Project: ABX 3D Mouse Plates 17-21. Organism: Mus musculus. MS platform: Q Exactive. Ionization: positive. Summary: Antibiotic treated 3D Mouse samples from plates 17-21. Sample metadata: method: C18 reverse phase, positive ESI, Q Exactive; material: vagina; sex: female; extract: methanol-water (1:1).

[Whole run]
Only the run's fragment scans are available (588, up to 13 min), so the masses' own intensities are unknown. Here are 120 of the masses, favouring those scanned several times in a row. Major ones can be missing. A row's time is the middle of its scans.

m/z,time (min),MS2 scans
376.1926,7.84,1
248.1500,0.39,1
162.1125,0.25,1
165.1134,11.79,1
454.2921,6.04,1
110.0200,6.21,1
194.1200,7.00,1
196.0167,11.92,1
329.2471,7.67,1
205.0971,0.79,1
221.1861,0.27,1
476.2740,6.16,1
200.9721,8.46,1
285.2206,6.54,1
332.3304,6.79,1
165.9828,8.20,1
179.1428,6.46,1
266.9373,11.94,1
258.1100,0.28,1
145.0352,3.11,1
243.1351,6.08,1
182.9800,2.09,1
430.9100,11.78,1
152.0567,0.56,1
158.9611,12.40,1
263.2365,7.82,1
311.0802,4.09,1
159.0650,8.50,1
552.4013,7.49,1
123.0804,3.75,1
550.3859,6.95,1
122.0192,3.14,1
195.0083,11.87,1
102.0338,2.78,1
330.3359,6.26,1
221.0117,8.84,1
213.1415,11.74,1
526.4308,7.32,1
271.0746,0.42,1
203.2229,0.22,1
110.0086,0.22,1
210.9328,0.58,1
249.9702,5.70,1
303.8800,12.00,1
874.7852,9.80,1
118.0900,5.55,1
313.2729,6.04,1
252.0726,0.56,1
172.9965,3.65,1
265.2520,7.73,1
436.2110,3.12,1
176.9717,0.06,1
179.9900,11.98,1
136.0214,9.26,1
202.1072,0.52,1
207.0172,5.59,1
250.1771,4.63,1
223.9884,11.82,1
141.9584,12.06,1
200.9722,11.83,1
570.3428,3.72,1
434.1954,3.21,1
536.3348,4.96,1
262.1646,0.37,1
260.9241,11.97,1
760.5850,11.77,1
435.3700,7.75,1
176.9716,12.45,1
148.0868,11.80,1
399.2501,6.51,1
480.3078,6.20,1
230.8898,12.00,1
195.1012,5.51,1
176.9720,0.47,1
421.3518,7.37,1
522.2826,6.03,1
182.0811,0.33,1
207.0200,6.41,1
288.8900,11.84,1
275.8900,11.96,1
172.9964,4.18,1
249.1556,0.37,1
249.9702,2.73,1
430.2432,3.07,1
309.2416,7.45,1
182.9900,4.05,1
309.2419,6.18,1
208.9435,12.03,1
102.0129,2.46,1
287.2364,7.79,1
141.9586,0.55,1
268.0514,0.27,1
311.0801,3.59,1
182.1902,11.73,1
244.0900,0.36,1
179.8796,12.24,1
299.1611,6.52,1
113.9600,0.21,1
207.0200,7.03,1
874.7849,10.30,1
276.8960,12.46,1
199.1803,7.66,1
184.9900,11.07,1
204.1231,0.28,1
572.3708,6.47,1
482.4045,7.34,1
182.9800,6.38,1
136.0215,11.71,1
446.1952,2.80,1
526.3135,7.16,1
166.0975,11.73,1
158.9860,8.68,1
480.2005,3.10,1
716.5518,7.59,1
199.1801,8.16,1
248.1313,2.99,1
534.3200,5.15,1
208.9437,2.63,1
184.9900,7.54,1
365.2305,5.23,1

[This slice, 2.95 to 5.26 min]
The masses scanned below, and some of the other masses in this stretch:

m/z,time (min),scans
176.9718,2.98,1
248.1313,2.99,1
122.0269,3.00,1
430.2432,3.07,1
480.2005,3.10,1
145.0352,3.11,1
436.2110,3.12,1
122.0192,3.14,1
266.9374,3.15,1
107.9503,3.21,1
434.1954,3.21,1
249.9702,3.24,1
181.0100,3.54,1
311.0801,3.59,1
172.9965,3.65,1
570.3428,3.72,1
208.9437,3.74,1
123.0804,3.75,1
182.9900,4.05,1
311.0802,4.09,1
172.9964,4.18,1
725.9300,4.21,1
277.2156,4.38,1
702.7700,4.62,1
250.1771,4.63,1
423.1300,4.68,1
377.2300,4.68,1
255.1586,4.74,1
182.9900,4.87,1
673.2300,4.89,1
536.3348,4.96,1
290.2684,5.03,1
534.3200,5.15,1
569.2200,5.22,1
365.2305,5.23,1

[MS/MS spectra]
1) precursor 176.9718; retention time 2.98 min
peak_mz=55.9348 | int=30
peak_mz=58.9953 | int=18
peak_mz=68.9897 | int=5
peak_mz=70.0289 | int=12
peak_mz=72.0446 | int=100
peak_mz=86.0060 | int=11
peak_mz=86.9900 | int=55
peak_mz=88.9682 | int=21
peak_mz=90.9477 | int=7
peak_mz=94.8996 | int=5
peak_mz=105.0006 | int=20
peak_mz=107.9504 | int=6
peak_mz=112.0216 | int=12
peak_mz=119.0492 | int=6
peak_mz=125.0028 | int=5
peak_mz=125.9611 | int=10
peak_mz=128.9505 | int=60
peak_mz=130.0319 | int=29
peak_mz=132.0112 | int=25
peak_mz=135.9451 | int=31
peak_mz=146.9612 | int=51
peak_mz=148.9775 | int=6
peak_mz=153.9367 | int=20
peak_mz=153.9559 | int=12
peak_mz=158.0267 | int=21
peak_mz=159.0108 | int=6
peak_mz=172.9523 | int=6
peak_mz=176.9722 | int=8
Reads as inorganic or metal-containing ion. A better scan would help confirm this.

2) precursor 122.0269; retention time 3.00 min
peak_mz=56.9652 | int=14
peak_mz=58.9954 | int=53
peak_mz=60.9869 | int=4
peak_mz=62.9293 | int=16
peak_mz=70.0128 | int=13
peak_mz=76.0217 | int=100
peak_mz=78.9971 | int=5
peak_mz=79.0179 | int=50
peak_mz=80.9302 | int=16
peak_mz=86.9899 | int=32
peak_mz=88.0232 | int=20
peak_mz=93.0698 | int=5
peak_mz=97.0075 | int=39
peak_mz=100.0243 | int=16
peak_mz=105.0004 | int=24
Mass differences fit NH3 to 105.0004, H2O + NH3 to 86.9899, CH2O2 to 76.0217.

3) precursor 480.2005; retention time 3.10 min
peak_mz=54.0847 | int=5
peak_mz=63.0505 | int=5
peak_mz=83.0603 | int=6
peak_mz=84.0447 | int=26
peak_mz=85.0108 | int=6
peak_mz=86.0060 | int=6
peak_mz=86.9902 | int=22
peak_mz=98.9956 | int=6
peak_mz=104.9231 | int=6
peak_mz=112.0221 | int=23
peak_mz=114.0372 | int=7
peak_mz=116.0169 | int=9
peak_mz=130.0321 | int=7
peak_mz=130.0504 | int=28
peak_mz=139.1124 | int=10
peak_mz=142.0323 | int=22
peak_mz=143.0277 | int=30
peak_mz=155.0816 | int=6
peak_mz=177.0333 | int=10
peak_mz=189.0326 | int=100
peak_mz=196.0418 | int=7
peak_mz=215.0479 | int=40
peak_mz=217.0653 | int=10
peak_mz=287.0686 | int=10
C19H34N3O9S+; most likely C19H33N3O9S as [M+H]+. No structure assigned.
Peaks: 83.0603 C4H7N2+; 84.0447 C4H6NO+; 85.0108 C4H5S+; 86.0060 C3H4NS+; 86.9902 C3H3OS+; 112.0221 C5H6NS+; 114.0372 C5H8NS+; 116.0169 C4H6NOS+; 130.0321 C5H8NOS+; 130.0504 C5H8NO3+; 139.1124 C9H15O+; 142.0323 C6H8NOS+; 143.0277 C5H7N2OS+; 155.0816 C7H11N2O2+; 196.0418 C9H10NO2S+; 215.0479 C8H11N2O3S+; 217.0653 C16H9O+; 287.0686 C11H15N2O5S+

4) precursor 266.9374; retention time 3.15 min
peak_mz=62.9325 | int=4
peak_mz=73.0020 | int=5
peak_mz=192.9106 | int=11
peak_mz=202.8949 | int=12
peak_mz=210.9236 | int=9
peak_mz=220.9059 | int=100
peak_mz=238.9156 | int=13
Reads as inorganic or metal-containing ion.

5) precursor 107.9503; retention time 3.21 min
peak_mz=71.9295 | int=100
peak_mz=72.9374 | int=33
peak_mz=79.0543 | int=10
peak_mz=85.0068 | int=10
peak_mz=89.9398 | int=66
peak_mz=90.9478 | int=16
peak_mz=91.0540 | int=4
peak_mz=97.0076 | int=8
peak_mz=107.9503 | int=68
Reads as inorganic or metal-containing ion.

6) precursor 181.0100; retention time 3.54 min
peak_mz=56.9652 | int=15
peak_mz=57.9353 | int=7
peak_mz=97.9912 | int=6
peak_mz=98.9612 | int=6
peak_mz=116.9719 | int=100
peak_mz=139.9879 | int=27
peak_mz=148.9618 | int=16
Reads as inorganic or metal-containing ion.

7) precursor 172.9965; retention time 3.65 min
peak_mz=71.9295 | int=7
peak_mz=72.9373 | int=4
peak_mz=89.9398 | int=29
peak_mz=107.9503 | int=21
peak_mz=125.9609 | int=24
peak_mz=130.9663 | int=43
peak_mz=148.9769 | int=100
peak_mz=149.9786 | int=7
Reads as inorganic or metal-containing ion.

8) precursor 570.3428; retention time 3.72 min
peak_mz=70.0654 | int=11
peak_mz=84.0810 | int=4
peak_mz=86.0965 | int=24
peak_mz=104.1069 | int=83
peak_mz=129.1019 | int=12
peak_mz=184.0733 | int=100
Tentatively the lipid LPC 18:1;O3 (C26H52NO10P, [M+H]+).
Peaks: 70.0654 C4H8N+; 84.0810 C5H10N+; 86.0965 C5H12N+; 104.1069 C5H14NO+; 184.0733 C5H15NO4P+

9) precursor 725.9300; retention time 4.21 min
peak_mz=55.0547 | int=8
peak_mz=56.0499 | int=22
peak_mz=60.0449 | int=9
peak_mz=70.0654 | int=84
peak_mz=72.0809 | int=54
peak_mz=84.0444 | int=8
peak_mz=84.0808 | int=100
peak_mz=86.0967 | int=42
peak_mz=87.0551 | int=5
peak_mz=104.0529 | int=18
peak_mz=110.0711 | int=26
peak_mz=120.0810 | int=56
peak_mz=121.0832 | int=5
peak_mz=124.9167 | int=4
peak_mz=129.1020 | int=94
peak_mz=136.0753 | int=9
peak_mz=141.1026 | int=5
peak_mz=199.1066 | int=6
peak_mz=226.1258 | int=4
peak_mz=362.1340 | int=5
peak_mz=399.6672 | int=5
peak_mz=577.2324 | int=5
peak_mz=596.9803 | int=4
Unknown.

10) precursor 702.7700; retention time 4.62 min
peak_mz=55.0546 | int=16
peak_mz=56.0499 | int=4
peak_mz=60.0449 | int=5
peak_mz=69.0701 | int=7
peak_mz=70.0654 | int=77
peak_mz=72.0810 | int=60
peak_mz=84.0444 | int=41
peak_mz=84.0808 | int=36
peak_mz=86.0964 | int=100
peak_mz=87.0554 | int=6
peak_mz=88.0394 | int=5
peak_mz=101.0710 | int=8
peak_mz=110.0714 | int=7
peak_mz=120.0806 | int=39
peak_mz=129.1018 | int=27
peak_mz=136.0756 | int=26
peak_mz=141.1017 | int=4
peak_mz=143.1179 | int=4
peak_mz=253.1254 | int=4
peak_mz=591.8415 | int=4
Unknown.

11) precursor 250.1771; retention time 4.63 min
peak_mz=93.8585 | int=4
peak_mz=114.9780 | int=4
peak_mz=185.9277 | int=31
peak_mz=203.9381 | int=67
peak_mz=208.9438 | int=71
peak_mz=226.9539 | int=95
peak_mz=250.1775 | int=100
Reads as inorganic or metal-containing ion.

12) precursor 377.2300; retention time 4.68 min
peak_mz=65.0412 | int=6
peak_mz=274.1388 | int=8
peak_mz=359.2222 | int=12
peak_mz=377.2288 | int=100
Tentative composition C20H34NaO5+.

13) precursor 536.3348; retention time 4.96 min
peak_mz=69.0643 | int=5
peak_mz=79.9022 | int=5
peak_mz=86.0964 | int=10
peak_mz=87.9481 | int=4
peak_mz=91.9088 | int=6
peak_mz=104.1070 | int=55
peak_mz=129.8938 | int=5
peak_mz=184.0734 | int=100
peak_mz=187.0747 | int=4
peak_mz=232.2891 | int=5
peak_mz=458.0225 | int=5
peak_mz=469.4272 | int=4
Tentatively the lipid LPC 18:2;O (C26H50NO8P, [M+H]+).
Peaks: 86.0964 C5H12N+; 104.1070 C5H14NO+; 184.0734 C5H15NO4P+; 187.0747 C12H11O2+

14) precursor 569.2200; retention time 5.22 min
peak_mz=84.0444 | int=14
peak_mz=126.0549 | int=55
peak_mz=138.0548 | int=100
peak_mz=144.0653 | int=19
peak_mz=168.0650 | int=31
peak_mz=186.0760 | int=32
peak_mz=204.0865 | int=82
[M+H-H2O]+ of C22H38N2O16; a weak lead is alpha-GlcpNAc-(1->4)-Galp-(1->3)-GalpNAc, CC(=O)NC1C(OC2C(CO)OC(OC3C(O)C(CO)OC(O)C3NC(C)=O)C(O)C2O)OC(CO)C(O)C1O or something close to it.
Peaks: 84.0444 C4H6NO+; 126.0549 C6H8NO2+; 138.0548 C7H8NO2+; 144.0653 C6H10NO3+; 168.0650 C8H10NO3+; 186.0760 C8H12NO4+; 204.0865 C8H14NO5+

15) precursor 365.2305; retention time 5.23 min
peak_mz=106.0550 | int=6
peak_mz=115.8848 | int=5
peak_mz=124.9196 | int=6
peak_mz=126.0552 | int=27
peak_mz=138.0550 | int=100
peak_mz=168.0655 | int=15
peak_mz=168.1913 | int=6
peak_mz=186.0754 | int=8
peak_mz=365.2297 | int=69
Not annotated.

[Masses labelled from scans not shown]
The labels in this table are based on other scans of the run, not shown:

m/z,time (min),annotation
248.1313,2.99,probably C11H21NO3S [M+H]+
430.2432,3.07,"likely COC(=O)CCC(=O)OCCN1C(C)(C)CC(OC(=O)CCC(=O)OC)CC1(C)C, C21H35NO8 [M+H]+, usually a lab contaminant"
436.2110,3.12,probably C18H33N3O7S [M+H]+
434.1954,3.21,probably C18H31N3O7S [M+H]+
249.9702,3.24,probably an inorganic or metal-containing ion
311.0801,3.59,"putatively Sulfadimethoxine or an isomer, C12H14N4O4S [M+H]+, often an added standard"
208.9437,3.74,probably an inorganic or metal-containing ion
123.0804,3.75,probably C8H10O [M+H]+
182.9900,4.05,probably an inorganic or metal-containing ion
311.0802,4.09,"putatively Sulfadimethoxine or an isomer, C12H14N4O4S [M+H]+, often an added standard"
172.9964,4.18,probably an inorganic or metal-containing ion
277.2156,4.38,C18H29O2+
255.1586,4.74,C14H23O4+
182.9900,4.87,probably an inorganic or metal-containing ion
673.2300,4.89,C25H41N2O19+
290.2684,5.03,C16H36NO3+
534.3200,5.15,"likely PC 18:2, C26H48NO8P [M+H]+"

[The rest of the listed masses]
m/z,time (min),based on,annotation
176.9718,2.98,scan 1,probably an inorganic or metal-containing ion
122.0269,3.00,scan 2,no label
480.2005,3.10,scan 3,probably C19H33N3O9S [M+H]+
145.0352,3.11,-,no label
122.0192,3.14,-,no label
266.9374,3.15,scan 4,probably an inorganic or metal-containing ion
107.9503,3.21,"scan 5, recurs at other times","probably an inorganic or metal-containing ion (perhaps background, or a peak's tail)"
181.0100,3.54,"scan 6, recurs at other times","probably an inorganic or metal-containing ion (perhaps background, or a peak's tail)"
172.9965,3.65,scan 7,probably an inorganic or metal-containing ion
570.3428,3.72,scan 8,"tentatively LPC 18:1;O3, C26H52NO10P [M+H]+"
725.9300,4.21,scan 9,no label
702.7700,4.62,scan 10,no label
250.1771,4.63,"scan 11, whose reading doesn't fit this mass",no label
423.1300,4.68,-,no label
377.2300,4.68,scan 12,tentatively C20H34NaO5+
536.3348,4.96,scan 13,"tentatively LPC 18:2;O, C26H50NO8P [M+H]+"
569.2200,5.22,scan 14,"tentatively alpha-GlcpNAc-(1->4)-Galp-(1->3)-GalpNAc or an isomer, C22H38N2O16 [M+H-H2O]+"
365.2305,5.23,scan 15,no label